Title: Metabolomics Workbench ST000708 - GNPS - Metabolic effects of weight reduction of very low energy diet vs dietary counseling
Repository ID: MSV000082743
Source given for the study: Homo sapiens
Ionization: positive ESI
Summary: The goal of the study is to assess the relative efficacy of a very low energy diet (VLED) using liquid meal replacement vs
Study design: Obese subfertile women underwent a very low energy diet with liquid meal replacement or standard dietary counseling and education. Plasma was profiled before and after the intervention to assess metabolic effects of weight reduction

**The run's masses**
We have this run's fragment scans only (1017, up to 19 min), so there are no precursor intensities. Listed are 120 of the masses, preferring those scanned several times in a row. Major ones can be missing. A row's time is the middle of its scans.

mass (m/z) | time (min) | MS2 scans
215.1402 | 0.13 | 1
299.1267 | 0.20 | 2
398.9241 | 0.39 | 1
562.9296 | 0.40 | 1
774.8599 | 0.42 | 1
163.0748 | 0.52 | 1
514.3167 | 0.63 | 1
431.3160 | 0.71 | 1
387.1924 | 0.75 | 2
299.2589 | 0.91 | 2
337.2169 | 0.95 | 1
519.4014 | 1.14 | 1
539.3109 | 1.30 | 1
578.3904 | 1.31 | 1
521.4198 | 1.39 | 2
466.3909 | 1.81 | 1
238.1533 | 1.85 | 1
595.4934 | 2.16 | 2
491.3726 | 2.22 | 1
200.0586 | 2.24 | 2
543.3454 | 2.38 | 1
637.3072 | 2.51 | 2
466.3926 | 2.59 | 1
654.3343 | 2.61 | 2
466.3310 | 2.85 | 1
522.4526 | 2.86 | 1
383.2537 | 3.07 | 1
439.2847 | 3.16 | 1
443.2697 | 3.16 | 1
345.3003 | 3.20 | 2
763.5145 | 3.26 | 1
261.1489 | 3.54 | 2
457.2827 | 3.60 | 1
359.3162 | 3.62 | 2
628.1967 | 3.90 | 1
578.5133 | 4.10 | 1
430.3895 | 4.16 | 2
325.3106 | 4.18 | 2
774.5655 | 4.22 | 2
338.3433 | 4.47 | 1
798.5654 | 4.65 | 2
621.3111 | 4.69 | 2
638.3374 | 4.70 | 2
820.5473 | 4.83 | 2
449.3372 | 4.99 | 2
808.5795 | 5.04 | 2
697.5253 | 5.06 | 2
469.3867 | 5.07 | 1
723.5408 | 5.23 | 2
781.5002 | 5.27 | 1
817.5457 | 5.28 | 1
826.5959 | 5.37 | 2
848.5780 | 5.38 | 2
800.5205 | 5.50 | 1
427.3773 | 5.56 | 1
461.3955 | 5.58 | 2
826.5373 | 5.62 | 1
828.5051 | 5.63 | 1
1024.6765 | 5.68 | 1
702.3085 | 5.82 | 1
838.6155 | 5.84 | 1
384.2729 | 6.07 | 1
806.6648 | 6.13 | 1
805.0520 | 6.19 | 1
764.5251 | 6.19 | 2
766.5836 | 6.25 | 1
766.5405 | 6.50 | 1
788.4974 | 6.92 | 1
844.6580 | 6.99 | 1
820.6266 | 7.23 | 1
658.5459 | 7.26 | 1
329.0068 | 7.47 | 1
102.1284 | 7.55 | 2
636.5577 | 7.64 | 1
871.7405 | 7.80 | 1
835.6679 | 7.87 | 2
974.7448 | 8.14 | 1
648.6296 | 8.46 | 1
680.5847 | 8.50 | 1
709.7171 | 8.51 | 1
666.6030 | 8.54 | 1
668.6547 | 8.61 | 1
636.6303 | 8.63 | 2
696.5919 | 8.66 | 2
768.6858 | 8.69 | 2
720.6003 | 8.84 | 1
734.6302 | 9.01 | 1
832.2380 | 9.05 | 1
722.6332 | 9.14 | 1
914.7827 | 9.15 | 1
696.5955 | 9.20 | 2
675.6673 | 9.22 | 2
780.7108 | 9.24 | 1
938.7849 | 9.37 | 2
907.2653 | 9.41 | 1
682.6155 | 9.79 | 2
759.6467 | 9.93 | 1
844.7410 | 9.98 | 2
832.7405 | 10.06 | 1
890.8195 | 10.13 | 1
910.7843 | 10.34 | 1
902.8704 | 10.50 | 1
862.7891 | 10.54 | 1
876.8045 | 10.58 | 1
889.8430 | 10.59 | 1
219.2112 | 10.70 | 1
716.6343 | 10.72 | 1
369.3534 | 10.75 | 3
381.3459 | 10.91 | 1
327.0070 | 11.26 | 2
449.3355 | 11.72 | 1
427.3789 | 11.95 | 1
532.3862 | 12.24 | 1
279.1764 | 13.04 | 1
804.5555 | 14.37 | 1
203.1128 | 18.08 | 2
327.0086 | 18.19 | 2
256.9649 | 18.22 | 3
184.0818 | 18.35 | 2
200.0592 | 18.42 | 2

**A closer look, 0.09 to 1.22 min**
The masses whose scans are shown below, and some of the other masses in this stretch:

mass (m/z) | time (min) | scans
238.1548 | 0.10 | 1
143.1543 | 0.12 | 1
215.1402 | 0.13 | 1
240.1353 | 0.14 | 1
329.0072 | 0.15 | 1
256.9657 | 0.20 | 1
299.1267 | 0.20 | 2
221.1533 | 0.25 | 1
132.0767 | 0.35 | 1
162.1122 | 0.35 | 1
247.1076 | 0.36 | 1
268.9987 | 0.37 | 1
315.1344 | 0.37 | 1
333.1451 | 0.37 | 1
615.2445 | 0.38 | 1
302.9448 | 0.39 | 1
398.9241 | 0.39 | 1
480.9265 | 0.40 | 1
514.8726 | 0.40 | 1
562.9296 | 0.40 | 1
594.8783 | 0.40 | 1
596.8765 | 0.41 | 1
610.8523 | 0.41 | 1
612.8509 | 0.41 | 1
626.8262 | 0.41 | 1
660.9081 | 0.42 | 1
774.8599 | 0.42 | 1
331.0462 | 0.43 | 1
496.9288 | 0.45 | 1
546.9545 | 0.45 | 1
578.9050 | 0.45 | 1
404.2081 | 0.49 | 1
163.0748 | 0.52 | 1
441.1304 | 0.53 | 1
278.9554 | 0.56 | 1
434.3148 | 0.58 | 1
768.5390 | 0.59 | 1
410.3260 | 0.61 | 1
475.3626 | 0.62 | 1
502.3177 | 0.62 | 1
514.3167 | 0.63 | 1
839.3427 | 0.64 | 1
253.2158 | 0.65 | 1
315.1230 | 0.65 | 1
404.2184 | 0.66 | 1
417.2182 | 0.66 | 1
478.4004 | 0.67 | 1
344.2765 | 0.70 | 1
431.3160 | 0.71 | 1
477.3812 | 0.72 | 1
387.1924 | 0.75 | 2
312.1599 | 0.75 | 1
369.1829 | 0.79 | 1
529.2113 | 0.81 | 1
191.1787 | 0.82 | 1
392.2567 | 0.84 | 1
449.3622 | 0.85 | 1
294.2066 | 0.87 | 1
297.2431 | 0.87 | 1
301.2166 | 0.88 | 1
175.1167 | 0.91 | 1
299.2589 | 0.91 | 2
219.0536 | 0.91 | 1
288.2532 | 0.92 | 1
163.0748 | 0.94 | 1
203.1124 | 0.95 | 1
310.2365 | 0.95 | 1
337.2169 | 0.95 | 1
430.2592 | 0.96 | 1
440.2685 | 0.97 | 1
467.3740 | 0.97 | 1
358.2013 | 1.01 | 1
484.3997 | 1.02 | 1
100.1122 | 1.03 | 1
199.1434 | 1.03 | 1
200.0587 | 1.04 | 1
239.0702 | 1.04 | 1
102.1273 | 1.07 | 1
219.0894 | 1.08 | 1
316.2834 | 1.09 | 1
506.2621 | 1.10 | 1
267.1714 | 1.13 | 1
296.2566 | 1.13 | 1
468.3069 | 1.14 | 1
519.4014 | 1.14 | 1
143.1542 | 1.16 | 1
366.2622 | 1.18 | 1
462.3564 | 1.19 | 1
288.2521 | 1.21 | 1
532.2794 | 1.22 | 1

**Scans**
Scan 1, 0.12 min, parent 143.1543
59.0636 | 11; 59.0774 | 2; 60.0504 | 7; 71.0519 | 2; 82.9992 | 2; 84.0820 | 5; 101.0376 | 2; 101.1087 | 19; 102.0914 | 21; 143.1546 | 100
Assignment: Tentative composition C8H19N2+. The call may need more than this one scan.

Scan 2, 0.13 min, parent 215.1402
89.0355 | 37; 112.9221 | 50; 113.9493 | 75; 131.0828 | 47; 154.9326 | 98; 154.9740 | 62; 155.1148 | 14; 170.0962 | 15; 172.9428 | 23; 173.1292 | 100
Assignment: Tentative composition C10H19N2O3+.

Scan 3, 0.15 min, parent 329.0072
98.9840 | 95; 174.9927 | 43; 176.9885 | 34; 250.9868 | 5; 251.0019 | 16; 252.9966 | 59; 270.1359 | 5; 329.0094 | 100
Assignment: Tentative composition C9H19Cl3O4P+. The selected precursor is its M+2 isotope peak.

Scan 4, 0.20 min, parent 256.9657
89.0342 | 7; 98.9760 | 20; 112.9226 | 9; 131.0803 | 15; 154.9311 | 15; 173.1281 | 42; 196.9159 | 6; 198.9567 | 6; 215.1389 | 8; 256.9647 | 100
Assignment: Reads as inorganic or metal-containing ion. Confidence 0.80.

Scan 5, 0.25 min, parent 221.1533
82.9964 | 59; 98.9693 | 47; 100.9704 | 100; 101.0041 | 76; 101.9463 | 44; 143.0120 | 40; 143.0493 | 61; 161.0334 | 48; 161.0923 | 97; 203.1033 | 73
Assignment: Formula: undetermined. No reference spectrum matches.

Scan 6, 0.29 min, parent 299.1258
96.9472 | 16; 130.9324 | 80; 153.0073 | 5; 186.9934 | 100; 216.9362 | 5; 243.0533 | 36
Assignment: Tentative composition C12H28O2PS2+. This scan alone may not settle the call. Much of the strong signal is not assigned to this ion.

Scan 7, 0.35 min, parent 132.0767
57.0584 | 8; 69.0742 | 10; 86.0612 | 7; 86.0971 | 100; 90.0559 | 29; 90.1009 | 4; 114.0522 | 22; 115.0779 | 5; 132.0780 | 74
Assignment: Composition C4H10N3O2+; not identified further.

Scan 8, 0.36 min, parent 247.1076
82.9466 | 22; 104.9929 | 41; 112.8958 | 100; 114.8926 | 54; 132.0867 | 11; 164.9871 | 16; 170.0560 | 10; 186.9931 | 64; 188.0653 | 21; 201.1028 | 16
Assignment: Tentative composition C13H15N2O3+. This scan alone may not settle the call. Much of the strong signal is not assigned to this ion.

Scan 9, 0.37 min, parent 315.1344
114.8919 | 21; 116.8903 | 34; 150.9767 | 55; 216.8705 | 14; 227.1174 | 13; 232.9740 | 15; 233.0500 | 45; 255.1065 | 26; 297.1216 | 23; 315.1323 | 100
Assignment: Tentative composition C17H19N2O4+. This scan alone may not settle the call.

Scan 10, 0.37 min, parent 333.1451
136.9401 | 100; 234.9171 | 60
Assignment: Tentative composition C17H21N2O5+. This scan alone may not settle the call. Much of the strong signal is not assigned to this ion.

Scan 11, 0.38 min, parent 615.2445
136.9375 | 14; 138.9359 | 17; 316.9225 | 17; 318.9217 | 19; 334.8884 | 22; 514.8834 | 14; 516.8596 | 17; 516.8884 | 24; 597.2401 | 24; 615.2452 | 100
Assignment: Tentative composition C33H35N4O8+. This scan alone may not settle the call.

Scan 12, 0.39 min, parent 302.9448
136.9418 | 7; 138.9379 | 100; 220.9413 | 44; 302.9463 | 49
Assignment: Reads as inorganic or metal-containing ion. Confidence 0.80.

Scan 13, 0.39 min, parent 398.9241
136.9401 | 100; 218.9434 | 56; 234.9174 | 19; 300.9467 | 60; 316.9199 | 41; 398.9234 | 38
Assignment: Reads as inorganic or metal-containing ion. Confidence 0.80.

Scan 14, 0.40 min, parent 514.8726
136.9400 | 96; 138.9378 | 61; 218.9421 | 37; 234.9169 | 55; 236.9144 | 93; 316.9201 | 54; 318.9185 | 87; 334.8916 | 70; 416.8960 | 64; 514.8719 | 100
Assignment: Reads as inorganic or metal-containing ion. Confidence 0.80.

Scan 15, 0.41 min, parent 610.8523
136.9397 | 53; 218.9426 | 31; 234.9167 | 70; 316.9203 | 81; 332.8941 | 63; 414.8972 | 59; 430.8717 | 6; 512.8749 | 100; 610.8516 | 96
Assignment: Reads as inorganic or metal-containing ion. Confidence 0.80.

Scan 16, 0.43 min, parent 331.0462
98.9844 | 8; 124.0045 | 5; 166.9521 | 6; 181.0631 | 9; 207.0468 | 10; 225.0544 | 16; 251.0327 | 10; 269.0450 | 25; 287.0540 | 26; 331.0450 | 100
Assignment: Likely calcium adduct ion: CaC10H15N2O8+. This scan alone may not settle the call. Confidence 0.78.

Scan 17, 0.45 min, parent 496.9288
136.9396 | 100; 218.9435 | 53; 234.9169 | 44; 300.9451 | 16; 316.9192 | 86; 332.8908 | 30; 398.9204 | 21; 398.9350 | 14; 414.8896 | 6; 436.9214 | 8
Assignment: Reads as inorganic or metal-containing ion. Confidence 0.65.

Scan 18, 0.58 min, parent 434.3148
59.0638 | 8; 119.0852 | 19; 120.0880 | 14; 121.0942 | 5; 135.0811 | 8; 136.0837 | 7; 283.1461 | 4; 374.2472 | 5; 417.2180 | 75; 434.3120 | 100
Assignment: Fragments with one fitting formula: 135.0811 C9H11O+, 119.0852 C9H11+. Formula: undetermined. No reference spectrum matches.

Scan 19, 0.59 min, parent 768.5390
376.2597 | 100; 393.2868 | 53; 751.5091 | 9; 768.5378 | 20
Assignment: Tentative composition C42H70N7O6+. This ion alone may not settle the call. Confidence 0.71.
Peak formulas, by exact mass: 768.5378 precursor | 751.5091 C42H67N6O6+ | 393.2868 C21H37N4O3+ | 376.2597 C21H34N3O3+

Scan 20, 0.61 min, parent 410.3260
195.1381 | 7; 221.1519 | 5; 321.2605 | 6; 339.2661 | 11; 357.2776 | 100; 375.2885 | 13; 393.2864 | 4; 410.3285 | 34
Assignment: Losses from the precursor: H2O + NH3 to 375.2885. Formula candidates: C24H44NO4+, score 0.34. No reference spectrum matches.

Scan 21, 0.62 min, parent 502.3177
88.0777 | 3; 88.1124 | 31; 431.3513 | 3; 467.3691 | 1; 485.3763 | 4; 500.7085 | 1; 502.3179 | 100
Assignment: Fragments with one fitting formula: 88.1124 C5H14N+. Formula candidates: C29H44NO6+, score 0.13. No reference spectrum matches.

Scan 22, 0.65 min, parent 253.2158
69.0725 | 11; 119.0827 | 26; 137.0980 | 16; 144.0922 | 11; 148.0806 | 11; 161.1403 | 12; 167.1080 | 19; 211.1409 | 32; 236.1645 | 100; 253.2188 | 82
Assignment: Formula: undetermined. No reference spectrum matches.

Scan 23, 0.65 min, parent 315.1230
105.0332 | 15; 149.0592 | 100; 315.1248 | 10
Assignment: Likely Diethylene glycol dibenzoate, O=C(OCCOCCOC(=O)c1ccccc1)c1ccccc1 (C18H18O5, [M+H]+). Confidence 0.89. Likely class: Benzene and substituted derivatives.
Peak formulas, by exact mass: 315.1248 precursor | 149.0592 C9H9O2+ (piece *CCOC(=O)c1ccccc1) | 105.0332 C7H5O+ benzoyl
Candidates for C18H18O5 [M+H]+, with the chance of each: Diethylene glycol dibenzoate, O=C(OCCOCCOC(=O)c1ccccc1)c1ccccc1: 0.89 | none of these: 0.11

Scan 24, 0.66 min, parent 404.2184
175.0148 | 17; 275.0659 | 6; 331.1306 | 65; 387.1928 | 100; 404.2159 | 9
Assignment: Reads as metal adduct ion. Confidence 0.57.

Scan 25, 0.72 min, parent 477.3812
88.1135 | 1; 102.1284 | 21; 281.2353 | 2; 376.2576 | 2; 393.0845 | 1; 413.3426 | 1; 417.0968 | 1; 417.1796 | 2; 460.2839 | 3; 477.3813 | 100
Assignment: Fragments with one fitting formula: 102.1284 C6H16N+. Formula candidates: C27H49N4O3+, score 0.08. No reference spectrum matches.

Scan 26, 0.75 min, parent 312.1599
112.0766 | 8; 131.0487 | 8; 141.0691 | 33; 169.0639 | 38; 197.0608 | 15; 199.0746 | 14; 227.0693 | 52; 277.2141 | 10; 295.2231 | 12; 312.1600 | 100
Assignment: Tentatively Piperettine, O=C(C=CC=CC=Cc1ccc2c(c1)OCO2)N1CCCCC1 (C19H21NO3, [M+H]+). Confidence 0.69. Likely class: Benzodioxoles.
Peak formulas, by exact mass: 312.1600 precursor | 227.0693 C14H11O3+ | 199.0746 C13H11O2+ | 197.0608 C13H9O2+ | 169.0639 C12H9O+ | 141.0691 C11H9+ | 131.0487 C9H7O+ | 112.0766 C6H10NO+
Candidates for C19H21NO3 [M+H]+, with the chance of each: Piperettine, O=C(C=CC=CC=Cc1ccc2c(c1)OCO2)N1CCCCC1: 0.69 | none of these: 0.31

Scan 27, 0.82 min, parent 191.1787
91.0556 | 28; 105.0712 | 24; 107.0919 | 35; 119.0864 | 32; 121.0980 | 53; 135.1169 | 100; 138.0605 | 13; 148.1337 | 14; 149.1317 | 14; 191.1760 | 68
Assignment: Losses from the precursor: C3H6 to 149.1317, C4H8 to 135.1169. Fragments with one fitting formula: 149.1317 C11H17+, 135.1169 C10H15+, 119.0864 C9H11+. Formula: undetermined. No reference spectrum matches.

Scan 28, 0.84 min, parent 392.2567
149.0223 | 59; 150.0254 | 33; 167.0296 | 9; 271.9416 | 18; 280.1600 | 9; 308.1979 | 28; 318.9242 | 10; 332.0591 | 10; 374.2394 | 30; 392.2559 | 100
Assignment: Composition C21H34N3O4+; not identified further. This scan alone may not settle the call.

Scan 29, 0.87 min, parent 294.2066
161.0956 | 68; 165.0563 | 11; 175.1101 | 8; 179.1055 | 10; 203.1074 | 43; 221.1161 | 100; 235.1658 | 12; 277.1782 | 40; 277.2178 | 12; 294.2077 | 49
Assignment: Composition C17H28NO3+; not identified further. This scan alone may not settle the call.

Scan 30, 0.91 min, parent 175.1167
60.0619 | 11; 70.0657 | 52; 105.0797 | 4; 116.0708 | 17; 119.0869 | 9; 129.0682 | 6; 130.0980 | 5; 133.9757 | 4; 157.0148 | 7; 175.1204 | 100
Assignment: Formula: undetermined. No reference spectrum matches.

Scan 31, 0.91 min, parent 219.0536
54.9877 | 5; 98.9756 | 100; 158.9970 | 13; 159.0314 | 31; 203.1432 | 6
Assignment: Reads as metal adduct ion. Confidence 0.60.

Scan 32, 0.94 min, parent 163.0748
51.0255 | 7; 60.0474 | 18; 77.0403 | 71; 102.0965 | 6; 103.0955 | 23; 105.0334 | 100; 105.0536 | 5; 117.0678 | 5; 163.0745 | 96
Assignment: Tentative composition C10H11O2+. This scan alone may not settle the call.

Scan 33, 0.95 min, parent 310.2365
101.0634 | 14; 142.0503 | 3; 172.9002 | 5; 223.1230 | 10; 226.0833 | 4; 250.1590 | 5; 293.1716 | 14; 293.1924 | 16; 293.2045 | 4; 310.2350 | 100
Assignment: Composition C16H33NNaO3+; not identified further. This ion alone may not settle the call.

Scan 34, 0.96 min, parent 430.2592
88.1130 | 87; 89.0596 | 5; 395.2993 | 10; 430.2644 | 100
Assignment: Fragments with one fitting formula: 89.0596 C4H9O2+, 88.1130 C5H14N+. Formula candidates: C25H36NO5+, score 0.49. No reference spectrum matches.

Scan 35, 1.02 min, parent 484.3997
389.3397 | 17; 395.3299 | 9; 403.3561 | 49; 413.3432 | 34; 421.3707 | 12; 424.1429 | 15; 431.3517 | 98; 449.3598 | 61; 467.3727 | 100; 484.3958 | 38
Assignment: Tentative composition C28H54NO5+. Confidence 0.69.
Peak formulas, by exact mass: 484.3958 precursor | 467.3727 C28H51O5+ | 431.3517 C28H47O3+ | 413.3432 C28H45O2+ | 403.3561 C27H47O2+ | 395.3299 C28H43O+ | 389.3397 C26H45O2+

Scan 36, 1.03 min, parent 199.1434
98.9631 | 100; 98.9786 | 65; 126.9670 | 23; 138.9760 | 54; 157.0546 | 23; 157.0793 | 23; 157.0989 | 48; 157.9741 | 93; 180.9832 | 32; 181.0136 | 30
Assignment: Formula: undetermined. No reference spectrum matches.

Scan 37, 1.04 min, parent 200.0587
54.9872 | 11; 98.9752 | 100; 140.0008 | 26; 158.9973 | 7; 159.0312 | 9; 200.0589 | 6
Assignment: Likely calcium adduct ion: CaC7H14NO3+. Confidence 0.58.

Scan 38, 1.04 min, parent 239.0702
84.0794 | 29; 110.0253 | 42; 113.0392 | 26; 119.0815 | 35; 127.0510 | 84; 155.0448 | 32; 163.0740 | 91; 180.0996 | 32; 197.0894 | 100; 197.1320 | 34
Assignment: Fragments with one fitting formula: 119.0815 C4H11N2O2+, 113.0392 C9H5+. Formula: undetermined. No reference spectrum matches.

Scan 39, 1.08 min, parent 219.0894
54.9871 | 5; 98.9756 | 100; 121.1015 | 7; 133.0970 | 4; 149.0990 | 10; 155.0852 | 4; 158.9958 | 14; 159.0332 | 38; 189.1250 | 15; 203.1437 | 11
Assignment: Reads as metal adduct ion. This scan alone may not settle the call. Confidence 0.64.

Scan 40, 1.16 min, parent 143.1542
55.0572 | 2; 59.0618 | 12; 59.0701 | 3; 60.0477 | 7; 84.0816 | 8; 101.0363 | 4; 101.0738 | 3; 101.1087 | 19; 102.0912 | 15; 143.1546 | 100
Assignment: Tentative composition C8H19N2+. The call may need more than this one scan.

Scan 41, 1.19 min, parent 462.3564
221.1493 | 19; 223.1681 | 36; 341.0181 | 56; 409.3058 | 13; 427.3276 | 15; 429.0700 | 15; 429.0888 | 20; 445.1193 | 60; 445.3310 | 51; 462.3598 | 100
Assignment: Reads as siloxane background ion. Confidence 0.95.

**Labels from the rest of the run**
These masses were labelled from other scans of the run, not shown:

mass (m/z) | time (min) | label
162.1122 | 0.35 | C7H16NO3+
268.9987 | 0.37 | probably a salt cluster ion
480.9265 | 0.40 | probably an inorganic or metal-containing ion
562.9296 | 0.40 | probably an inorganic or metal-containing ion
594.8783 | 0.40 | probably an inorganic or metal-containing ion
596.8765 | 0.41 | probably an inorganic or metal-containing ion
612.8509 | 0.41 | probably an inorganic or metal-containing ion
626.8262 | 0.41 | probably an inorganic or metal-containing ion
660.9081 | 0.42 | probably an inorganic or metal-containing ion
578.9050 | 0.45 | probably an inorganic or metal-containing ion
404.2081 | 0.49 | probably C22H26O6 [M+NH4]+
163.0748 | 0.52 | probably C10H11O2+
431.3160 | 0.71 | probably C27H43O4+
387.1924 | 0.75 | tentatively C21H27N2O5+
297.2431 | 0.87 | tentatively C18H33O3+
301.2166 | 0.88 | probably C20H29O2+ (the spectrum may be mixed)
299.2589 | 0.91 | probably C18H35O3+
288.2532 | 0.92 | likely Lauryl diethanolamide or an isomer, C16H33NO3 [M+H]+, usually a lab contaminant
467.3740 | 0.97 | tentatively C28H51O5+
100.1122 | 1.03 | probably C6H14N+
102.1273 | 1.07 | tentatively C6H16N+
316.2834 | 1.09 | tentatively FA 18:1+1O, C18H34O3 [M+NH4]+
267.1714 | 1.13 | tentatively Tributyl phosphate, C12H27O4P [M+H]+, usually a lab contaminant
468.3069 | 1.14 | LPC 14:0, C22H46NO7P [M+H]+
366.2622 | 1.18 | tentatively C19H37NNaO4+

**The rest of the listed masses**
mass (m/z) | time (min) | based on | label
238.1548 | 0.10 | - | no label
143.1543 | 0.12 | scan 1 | tentatively C8H19N2+
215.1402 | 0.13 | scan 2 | tentatively C10H19N2O3+
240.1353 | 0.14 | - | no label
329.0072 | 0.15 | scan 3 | perhaps an isotope peak of C9H19Cl3O4P+
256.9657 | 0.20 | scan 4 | probably an inorganic or metal-containing ion
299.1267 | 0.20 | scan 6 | tentatively C12H28O2PS2+ (the spectrum may be mixed)
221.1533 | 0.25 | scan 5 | no label
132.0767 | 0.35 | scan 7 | probably C4H10N3O2+
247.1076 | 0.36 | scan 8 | tentatively C13H15N2O3+ (the spectrum may be mixed)
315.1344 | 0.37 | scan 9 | tentatively C17H19N2O4+
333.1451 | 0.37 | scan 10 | tentatively C17H21N2O5+ (the spectrum may be mixed)
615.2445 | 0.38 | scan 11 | tentatively C33H35N4O8+
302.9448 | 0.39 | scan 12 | probably an inorganic or metal-containing ion
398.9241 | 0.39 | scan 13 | probably an inorganic or metal-containing ion
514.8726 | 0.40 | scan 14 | probably an inorganic or metal-containing ion
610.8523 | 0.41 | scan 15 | probably an inorganic or metal-containing ion
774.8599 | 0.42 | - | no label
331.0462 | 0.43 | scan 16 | probably a calcium adduct ion
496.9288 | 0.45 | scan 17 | probably an inorganic or metal-containing ion
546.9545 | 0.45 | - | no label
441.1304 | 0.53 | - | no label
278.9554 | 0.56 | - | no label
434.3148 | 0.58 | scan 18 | no label
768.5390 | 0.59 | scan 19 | tentatively C42H70N7O6+
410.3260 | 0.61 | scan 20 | no label
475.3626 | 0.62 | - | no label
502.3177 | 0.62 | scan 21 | no label
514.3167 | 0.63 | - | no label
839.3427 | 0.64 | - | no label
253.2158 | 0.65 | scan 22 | no label
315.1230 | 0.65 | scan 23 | likely Diethylene glycol dibenzoate, C18H18O5 [M+H]+, usually a lab contaminant
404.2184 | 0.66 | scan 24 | probably a metal adduct ion
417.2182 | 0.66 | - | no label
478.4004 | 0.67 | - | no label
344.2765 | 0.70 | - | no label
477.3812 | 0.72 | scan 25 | no label
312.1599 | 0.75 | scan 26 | tentatively Piperettine, C19H21NO3 [M+H]+
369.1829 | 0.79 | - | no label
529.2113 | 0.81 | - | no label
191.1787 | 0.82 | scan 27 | no label
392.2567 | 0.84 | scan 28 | probably C21H34N3O4+
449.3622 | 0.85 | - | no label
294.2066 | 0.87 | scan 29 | probably C17H28NO3+
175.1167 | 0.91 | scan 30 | no label
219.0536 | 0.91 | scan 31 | probably a metal adduct ion
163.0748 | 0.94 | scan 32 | tentatively C10H11O2+
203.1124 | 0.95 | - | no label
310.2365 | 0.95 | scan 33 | probably C16H33NNaO3+
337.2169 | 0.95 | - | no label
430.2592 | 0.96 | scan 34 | no label
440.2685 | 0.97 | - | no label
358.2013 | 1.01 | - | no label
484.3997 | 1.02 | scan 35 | tentatively C28H54NO5+
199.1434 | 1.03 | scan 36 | no label
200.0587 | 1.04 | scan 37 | probably a calcium adduct ion
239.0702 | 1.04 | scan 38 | no label
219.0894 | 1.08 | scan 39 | probably a metal adduct ion
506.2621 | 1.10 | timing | probably [M+K]+ of the molecule that gives 468.3069 (LPC 14:0)
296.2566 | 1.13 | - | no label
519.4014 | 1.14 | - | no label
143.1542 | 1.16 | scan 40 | tentatively C8H19N2+
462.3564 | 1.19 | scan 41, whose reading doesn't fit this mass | no label
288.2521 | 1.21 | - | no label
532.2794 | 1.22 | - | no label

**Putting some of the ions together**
- At 1.14 min, 2 masses probably come from one molecule, LPC 14:0 (C22H46NO7P): 468.3069 [M+H]+ and 506.2621 [M+K]+.